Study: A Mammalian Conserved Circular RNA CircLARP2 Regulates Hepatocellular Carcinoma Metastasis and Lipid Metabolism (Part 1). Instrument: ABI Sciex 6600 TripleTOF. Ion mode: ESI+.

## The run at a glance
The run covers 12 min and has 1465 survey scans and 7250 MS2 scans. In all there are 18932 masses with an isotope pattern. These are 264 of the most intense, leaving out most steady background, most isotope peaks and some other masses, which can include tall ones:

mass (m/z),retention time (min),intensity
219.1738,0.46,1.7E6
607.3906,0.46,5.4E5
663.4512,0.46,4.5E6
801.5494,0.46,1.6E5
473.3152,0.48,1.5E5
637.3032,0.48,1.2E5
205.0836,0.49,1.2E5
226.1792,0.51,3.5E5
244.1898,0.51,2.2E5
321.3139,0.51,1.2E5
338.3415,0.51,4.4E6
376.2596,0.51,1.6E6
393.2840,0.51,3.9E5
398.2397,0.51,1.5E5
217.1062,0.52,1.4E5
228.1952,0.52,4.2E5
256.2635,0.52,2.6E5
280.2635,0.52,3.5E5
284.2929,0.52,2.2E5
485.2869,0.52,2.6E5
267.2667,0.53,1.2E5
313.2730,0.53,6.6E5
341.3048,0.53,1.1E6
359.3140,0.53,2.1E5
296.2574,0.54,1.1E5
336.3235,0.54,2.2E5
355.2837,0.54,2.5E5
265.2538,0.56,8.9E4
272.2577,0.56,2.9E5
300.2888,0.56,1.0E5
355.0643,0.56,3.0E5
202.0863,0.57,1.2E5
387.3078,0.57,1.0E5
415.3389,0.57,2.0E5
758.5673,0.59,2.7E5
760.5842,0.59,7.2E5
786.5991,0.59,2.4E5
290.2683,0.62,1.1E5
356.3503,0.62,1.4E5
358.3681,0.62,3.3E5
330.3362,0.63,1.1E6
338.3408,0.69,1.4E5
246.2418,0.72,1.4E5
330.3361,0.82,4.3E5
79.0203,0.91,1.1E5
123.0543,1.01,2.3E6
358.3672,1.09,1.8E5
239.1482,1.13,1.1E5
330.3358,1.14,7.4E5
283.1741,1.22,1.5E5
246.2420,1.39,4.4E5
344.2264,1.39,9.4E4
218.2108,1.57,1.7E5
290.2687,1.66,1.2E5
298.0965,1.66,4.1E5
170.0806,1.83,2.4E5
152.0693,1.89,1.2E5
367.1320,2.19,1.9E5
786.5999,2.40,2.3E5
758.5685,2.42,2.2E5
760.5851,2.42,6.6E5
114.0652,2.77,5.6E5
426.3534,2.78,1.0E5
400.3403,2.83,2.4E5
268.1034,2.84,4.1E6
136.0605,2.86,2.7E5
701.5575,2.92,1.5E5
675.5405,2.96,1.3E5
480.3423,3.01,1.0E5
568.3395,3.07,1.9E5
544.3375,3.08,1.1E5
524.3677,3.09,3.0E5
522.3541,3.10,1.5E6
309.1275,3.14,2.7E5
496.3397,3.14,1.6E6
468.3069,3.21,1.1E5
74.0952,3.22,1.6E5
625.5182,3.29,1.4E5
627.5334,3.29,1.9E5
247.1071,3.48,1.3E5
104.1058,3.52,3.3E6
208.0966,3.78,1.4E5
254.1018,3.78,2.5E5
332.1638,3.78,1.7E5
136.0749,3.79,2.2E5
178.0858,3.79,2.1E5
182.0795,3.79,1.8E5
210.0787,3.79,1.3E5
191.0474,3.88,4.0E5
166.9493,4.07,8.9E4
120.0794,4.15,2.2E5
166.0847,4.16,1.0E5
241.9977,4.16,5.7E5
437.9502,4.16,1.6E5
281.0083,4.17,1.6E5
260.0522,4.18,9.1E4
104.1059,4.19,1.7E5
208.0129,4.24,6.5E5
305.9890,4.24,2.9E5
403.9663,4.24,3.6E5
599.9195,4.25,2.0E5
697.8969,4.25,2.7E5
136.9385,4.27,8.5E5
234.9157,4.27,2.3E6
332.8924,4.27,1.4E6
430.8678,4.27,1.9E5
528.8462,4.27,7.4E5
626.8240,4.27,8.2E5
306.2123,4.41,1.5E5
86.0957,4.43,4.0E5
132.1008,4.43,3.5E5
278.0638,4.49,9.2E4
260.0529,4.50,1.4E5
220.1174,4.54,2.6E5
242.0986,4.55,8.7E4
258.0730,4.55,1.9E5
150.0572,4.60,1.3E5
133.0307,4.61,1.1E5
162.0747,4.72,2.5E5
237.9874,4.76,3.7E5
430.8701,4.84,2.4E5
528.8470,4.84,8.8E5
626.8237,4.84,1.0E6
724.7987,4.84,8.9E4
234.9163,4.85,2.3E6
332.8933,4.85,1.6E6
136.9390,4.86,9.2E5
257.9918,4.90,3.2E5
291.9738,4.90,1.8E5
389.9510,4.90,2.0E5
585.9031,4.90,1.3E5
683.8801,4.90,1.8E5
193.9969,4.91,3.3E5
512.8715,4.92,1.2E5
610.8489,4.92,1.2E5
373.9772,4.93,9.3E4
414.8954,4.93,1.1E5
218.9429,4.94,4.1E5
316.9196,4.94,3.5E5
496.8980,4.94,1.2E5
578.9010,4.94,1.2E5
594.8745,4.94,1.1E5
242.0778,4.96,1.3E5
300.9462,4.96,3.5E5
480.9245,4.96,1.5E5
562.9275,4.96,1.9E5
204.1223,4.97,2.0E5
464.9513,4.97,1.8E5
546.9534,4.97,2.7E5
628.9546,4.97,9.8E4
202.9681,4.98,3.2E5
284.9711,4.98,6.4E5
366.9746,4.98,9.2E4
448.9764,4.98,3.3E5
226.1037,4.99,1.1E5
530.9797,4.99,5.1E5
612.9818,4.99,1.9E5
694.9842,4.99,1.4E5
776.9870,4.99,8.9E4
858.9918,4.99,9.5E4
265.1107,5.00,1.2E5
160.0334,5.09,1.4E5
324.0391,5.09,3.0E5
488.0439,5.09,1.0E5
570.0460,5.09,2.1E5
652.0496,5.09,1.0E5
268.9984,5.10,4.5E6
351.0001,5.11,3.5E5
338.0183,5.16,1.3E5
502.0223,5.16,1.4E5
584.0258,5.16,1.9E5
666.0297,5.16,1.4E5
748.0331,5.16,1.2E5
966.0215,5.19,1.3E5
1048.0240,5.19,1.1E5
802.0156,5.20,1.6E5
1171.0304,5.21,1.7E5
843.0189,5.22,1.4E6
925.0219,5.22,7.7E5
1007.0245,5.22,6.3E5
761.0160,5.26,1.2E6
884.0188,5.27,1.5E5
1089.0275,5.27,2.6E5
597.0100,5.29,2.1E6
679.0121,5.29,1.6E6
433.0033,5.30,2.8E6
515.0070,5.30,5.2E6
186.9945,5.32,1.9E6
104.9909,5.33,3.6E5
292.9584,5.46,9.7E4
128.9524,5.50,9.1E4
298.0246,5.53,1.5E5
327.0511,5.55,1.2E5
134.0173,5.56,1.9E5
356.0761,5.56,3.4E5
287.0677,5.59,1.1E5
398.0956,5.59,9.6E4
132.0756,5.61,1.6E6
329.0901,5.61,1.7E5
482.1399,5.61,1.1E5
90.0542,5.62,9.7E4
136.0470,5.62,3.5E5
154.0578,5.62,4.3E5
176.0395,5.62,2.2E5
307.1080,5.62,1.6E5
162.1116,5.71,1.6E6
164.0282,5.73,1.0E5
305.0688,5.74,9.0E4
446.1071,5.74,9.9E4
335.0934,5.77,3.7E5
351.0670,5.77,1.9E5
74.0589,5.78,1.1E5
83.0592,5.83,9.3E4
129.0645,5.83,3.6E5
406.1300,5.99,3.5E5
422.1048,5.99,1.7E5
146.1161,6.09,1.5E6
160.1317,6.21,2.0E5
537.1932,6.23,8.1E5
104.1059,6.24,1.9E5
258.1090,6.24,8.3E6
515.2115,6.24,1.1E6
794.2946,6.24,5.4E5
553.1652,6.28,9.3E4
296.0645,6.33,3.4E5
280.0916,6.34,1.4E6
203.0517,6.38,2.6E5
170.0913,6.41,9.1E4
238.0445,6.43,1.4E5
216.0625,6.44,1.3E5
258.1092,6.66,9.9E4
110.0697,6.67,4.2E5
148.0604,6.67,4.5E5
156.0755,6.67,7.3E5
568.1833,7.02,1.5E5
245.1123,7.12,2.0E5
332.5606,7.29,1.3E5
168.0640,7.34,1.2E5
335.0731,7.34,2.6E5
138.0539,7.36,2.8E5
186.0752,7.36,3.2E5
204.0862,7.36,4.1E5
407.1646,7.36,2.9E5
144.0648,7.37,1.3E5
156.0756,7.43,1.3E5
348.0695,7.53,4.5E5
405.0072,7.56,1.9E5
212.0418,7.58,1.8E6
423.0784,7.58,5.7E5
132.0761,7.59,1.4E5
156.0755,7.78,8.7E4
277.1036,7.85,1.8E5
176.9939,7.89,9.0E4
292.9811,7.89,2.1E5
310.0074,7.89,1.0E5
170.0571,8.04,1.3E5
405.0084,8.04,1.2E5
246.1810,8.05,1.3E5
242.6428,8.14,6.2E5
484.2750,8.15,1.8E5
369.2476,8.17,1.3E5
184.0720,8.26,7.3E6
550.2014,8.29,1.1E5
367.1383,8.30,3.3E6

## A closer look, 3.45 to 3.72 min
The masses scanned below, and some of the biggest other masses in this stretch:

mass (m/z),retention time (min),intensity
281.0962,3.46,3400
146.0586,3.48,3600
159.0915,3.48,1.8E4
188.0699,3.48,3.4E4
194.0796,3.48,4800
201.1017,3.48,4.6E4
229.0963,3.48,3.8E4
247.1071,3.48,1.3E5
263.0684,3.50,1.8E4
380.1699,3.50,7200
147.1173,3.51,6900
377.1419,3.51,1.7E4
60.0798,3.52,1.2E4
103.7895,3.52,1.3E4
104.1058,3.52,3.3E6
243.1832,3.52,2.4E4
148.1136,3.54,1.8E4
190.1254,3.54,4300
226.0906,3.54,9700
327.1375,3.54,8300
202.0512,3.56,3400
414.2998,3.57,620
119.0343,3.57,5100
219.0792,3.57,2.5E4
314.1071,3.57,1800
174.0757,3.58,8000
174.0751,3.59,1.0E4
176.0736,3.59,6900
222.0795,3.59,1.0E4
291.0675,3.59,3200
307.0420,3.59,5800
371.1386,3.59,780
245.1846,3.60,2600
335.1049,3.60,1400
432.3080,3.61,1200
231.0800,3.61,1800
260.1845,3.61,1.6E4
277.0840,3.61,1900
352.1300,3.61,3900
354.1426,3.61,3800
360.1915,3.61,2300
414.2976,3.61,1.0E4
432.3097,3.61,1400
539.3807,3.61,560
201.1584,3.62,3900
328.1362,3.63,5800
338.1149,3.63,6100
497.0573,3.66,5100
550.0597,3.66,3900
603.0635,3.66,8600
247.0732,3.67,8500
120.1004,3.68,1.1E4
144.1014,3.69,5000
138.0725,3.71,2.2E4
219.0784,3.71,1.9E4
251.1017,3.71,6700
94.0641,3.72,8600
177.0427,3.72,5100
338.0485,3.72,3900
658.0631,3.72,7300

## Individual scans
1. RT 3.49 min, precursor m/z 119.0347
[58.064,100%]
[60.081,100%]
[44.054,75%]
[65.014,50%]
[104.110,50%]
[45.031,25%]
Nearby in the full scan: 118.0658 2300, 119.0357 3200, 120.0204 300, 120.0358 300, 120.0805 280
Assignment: Tentative composition C5H3N4+. A better scan would help confirm this. Much of the strong signal is not assigned to this ion.

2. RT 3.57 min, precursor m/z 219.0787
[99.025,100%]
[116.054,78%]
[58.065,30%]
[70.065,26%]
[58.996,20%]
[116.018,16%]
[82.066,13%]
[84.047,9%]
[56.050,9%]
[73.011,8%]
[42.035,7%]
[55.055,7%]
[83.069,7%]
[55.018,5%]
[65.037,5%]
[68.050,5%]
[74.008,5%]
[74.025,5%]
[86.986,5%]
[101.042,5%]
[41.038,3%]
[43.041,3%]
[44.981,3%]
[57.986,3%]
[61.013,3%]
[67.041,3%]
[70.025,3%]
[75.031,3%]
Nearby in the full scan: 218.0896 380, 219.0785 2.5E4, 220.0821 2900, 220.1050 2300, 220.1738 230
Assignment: C8H15N2O3S+; most likely C8H14N2O3S as [M+H]+. No structure assigned. Class: Carboxylic acids and derivatives.
Fragment ions:
- 42.035 C2H4N+ (loss of C6H11NO3S)
- 55.018 C3H3O+ (loss of C5H12N2O2S)
- 55.055 C4H7+ (loss of C4H8N2O3S)
- 56.050 C3H6N+ (loss of C5H9NO3S)
- 58.065 C3H8N+ (loss of C5H7NO3S)
- 68.050 C4H6N+ (loss of C4H9NO3S)
- 70.065 C4H8N+ (loss of C4H7NO3S)
- 73.011 C3H5S+ (loss of C5H10N2O3)
- 82.066 C5H8N+ (loss of C3H7NO3S)
- 99.025 C5H7S+ (loss of C3H8N2O3)
- 101.042 C5H9S+ (loss of C3H6N2O3)
- 116.018 C4H6NOS+ (loss of C4H9NO2)
- 116.054 C5H10NS+ (loss of C3H5NO3)
Chance of each structure for C8H14N2O3S [M+H]+:
- 0.11 CC1(C)NC(C(=O)NCC(=O)O)CS1 (in silico)
- 0.06 CCC1NC(C(=O)NCC(=O)O)CS1 (in silico)
- 0.03 C=CCSCC(N)C(=O)NCC(=O)O (in silico)
- 0.80 something else

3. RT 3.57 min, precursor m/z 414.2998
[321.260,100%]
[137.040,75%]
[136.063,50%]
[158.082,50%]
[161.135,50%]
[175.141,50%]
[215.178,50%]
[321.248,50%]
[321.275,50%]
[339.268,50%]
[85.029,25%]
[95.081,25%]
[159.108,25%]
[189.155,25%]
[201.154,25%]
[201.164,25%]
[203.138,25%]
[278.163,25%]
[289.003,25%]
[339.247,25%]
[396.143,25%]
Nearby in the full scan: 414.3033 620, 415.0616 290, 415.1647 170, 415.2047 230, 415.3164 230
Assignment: The ion is C26H40NO3+. A better scan would help confirm this.

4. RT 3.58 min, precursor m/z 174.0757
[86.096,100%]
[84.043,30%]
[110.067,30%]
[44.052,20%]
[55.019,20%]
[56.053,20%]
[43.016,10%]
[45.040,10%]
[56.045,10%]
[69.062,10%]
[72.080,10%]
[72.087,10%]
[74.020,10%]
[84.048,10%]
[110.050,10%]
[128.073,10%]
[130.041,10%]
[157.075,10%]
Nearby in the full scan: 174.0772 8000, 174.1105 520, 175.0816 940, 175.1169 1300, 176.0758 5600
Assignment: Tentative composition C7H12NO4+. This spectrum alone may not be enough to confirm it.
Fragment ions:
- 72.080 C4H10N+ (loss of C3H2O4)
- 84.043 C4H6NO+ (loss of C3H6O3)
- 86.096 C5H12N+ (loss of C2O4)

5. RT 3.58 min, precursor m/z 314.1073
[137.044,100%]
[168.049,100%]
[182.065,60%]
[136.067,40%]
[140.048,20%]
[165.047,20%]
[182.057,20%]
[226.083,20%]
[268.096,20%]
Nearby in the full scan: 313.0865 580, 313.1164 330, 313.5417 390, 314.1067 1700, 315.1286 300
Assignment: Losses from the precursor: C5H8O4 to 182.065, C6H10O4 to 168.049. No formula scored well. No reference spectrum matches.

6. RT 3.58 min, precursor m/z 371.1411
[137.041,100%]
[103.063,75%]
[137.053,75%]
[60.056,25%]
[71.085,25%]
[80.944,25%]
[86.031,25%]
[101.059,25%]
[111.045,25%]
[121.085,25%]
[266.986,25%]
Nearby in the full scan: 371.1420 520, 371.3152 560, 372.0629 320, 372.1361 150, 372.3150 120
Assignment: Small ions: 121.085 C5H13O3+, 111.045 C6H7O2+, 71.085 C5H11+. No formula scored well. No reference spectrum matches. The spectrum may be mixed.

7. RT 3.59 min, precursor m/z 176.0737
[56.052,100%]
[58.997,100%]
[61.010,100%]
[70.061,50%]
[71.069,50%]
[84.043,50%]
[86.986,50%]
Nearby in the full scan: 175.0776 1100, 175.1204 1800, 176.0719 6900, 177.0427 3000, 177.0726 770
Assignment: The ion is C7H14NO2S+. Much of the strong signal is not assigned to this ion.

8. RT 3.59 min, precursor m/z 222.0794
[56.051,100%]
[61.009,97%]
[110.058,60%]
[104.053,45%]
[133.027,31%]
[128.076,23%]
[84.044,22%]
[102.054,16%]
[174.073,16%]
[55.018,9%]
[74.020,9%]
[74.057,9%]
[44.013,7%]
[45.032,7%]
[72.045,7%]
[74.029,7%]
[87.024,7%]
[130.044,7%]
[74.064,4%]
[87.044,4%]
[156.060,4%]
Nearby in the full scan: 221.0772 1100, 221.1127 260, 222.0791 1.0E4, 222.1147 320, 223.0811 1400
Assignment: C8H16NO4S+; most likely C8H15NO4S as [M+H]+. No structure assigned.

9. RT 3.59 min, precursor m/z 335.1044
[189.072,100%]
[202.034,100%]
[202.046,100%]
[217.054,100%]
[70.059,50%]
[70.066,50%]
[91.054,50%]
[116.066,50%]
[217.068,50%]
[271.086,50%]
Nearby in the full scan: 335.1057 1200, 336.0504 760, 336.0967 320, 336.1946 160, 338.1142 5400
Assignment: Tentative composition C16H19N2O4S+. Another ion of the same compound would help confirm this.
Fragment ions:
- 70.066 C4H8N+
- 91.054 C7H7+
- 189.072 C12H13S+ (loss of C4H6N2O4)
- 217.054 C9H13O4S+ (loss of C7H6N2)
- 217.068 C13H13OS+ (loss of C3H6N2O3)

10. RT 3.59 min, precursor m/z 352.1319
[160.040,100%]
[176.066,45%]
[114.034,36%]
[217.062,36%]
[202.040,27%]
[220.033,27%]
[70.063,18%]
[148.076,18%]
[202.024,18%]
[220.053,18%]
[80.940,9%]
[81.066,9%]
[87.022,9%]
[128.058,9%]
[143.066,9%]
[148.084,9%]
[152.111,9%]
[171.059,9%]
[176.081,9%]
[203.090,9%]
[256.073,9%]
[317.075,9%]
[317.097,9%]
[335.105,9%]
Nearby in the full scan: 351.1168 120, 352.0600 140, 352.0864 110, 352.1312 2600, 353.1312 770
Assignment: The ion is C16H22N3O4S+.
Fragment ions:
- 148.076 C9H10NO+
- 160.040 C9H6NO2+ (loss of C7H16N2O2S)
- 171.059 C7H11N2OS+ (loss of C9H11NO3)
- 176.066 C5H10N3O4+ (loss of C11H12S)
- 176.081 C9H10N3O+ (loss of C7H12O3S)
- 220.053 C10H10N3OS+ (loss of C6H12O3)
- 317.097 C16H17N2O3S+ (loss of H2O + NH3)
- 335.105 C16H19N2O4S+ (loss of NH3)

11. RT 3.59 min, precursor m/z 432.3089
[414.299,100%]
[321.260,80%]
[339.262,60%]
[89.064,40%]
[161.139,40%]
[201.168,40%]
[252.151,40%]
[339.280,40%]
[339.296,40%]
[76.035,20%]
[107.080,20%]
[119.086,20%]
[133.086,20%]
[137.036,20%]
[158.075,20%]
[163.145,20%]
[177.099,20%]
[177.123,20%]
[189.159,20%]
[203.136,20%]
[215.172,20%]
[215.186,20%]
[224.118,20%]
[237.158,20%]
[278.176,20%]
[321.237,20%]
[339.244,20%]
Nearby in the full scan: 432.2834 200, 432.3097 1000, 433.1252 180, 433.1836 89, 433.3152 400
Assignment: Tentative composition C26H42NO4+. Much of the strong signal is not assigned to this ion.

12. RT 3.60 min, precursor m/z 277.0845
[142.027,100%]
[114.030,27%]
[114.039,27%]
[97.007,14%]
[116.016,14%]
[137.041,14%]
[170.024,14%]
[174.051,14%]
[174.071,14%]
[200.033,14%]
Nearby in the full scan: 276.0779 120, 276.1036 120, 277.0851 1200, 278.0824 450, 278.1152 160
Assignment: Candidate ion formulas, none certain: C10H17N2O5S+ 0.14. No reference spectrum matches.

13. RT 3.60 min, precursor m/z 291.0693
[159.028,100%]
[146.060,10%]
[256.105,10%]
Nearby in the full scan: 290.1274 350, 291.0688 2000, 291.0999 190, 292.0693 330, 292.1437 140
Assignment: The ion is C10H12N4NaO5+. Another ion of the same compound would help confirm this.
Fragment ions:
- 146.060 C9H8NO+ (loss of CH4N3NaO4)

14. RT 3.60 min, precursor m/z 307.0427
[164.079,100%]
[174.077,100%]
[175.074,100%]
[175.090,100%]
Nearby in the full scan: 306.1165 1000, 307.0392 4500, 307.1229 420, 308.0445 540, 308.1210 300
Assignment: Tentative composition C10H12KN4O5+. Another ion of the same compound would help confirm this.
Fragment ions:
- 174.077 C7H12NO4+ (loss of C3KN3O)

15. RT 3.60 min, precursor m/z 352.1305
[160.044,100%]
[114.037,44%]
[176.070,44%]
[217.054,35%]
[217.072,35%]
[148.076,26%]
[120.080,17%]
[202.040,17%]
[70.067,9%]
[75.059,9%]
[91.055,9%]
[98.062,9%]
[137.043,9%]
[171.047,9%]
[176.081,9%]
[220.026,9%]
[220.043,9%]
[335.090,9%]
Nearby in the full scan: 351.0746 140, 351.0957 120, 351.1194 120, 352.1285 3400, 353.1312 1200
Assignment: The ion is C16H22N3O4S+. A better scan would help confirm this.
Fragment ions:
- 91.055 C7H7+
- 114.037 C5H8NS+
- 120.080 C8H10N+
- 148.076 C9H10NO+
- 160.044 C6H10NO2S+ (loss of C10H12N2O2)
- 171.047 C8H11O2S+ (loss of C8H11N3O2)
- 176.070 C10H10NO2+ (loss of C6H12N2O2S)
- 176.081 C9H10N3O+ (loss of C7H12O3S)
- 217.054 C9H13O4S+ (loss of C7H9N3)
- 220.043 C11H10NO2S+ (loss of C5H12N2O2)
Chance of each structure:
- 0.21 Penicillin G, CC1(C)SC2C(NC(=O)Cc3ccccc3)C(=O)N2C1C(=O)O as [M+NH4]+
- 0.09 Epicillin, CC1(C)SC2C(NC(=O)C(N)C3=CCC=CC3)C(=O)N2C1C(=O)O as [M+H]+
- 0.04 CC(C)(S)C1C(=O)OC2C(NC(=O)Cc3ccccc3)C(=O)N21 as [M+NH4]+
- 0.66 something else

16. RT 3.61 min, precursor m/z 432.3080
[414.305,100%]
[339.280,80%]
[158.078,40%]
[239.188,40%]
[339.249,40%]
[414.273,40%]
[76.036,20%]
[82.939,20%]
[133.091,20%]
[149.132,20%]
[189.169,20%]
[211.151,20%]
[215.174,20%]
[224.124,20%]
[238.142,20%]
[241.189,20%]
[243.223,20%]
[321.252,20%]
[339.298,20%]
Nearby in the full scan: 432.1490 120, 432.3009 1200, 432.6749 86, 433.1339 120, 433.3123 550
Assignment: Tentative composition C26H42NO4+. A better scan would help confirm this. Much of the strong signal is not assigned to this ion.

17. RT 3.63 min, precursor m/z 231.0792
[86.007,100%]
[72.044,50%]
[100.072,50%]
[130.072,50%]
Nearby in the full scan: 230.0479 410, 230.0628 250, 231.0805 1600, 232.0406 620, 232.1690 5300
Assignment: Tentative composition C9H15N2O3S+. Another ion of the same compound would help confirm this.

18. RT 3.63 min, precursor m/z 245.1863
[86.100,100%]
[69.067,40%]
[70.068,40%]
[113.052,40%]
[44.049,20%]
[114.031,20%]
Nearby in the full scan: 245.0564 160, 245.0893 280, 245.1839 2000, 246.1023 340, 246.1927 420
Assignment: Tentative composition C12H25N2O3+. A better scan would help confirm this. Much of the strong signal is not assigned to this ion.

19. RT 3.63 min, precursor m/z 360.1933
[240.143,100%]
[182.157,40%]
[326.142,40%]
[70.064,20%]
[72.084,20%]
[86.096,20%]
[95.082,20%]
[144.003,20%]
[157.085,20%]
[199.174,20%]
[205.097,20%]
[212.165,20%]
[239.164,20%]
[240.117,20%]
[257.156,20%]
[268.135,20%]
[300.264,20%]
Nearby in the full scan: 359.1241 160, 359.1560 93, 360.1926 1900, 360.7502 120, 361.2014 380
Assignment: Small ions: 86.096 C5H12N+, 70.064 C4H8N+. Possible markers: 86.096 (leucine or isoleucine immonium), 70.064 (proline immonium). No formula scored well. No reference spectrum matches.

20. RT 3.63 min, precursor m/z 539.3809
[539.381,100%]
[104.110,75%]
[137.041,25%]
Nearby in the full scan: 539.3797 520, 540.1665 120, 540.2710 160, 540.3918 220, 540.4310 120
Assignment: Tentative composition C26H56N2O7P+. Another ion of the same compound would help confirm this.

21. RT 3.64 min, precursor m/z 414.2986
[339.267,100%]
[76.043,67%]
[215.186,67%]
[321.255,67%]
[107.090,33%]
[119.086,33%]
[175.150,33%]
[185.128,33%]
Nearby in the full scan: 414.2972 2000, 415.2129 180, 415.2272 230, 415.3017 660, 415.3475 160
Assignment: The ion is C26H40NO3+. Class: Steroids and steroid derivatives.
Fragment ions:
- 119.086 C9H11+
- 321.255 C24H33+ (loss of C2H7NO3)
- 339.267 C24H35O+ (loss of C2H5NO2)
Chance of each structure for C26H41NO4 [M+H-H2O]+:
- 0.43 CC(CCC(=O)NCC(=O)O)C1CCC2C3CC=C4CC(O)CCC4(C)C3CCC12C
- 0.57 something else

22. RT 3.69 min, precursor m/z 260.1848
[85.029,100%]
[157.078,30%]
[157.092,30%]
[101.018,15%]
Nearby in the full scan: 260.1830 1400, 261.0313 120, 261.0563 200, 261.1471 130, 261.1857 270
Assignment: Tentative composition C13H26NO4+.
Fragment ions:
- 85.029 C4H5O2+ (loss of C9H21NO2)

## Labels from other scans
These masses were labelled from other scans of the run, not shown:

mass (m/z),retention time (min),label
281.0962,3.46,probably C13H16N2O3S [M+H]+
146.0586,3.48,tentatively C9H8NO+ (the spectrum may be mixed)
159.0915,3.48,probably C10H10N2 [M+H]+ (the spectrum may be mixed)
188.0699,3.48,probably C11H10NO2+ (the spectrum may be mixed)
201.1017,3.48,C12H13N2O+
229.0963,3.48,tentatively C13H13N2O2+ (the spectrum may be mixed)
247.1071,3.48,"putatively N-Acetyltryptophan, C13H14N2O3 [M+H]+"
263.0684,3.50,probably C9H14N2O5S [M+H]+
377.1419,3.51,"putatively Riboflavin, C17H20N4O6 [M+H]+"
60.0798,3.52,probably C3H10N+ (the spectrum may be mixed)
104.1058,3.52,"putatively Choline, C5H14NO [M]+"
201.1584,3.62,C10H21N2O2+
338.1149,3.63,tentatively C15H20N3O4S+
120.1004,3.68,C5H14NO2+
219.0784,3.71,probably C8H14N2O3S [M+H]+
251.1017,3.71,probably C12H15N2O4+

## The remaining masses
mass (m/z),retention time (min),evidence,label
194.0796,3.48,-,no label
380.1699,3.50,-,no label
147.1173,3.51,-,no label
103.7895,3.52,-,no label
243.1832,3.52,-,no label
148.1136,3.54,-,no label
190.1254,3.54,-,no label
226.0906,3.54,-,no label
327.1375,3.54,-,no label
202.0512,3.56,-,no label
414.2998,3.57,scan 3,probably C26H40NO3+
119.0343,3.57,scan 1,tentatively C5H3N4+ (the spectrum may be mixed)
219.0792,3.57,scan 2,probably C8H14N2O3S [M+H]+
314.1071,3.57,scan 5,no label
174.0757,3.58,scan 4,tentatively C7H12NO4+
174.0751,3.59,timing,probably an in-source fragment of the molecule that gives 307.0420 (tentatively C10H12KN4O5+)
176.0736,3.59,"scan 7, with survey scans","probably an isotope peak of 174.0751, and not the ion that its scan alone suggests"
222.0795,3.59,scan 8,probably C8H15NO4S [M+H]+
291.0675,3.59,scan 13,probably C10H12N4NaO5+
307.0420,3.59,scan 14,tentatively C10H12KN4O5+
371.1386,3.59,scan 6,no label
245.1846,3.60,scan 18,tentatively C12H25N2O3+ (the spectrum may be mixed)
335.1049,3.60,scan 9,tentatively C16H19N2O4S+
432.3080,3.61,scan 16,tentatively C26H42NO4+ (the spectrum may be mixed)
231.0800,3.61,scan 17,tentatively C9H15N2O3S+
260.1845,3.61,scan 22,tentatively C13H26NO4+
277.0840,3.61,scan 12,no label
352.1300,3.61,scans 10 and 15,C16H22N3O4S+
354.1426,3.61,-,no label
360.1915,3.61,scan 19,no label
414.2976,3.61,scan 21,C26H40NO3+
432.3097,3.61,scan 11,tentatively C26H42NO4+ (the spectrum may be mixed)
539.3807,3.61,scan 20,tentatively C26H56N2O7P+
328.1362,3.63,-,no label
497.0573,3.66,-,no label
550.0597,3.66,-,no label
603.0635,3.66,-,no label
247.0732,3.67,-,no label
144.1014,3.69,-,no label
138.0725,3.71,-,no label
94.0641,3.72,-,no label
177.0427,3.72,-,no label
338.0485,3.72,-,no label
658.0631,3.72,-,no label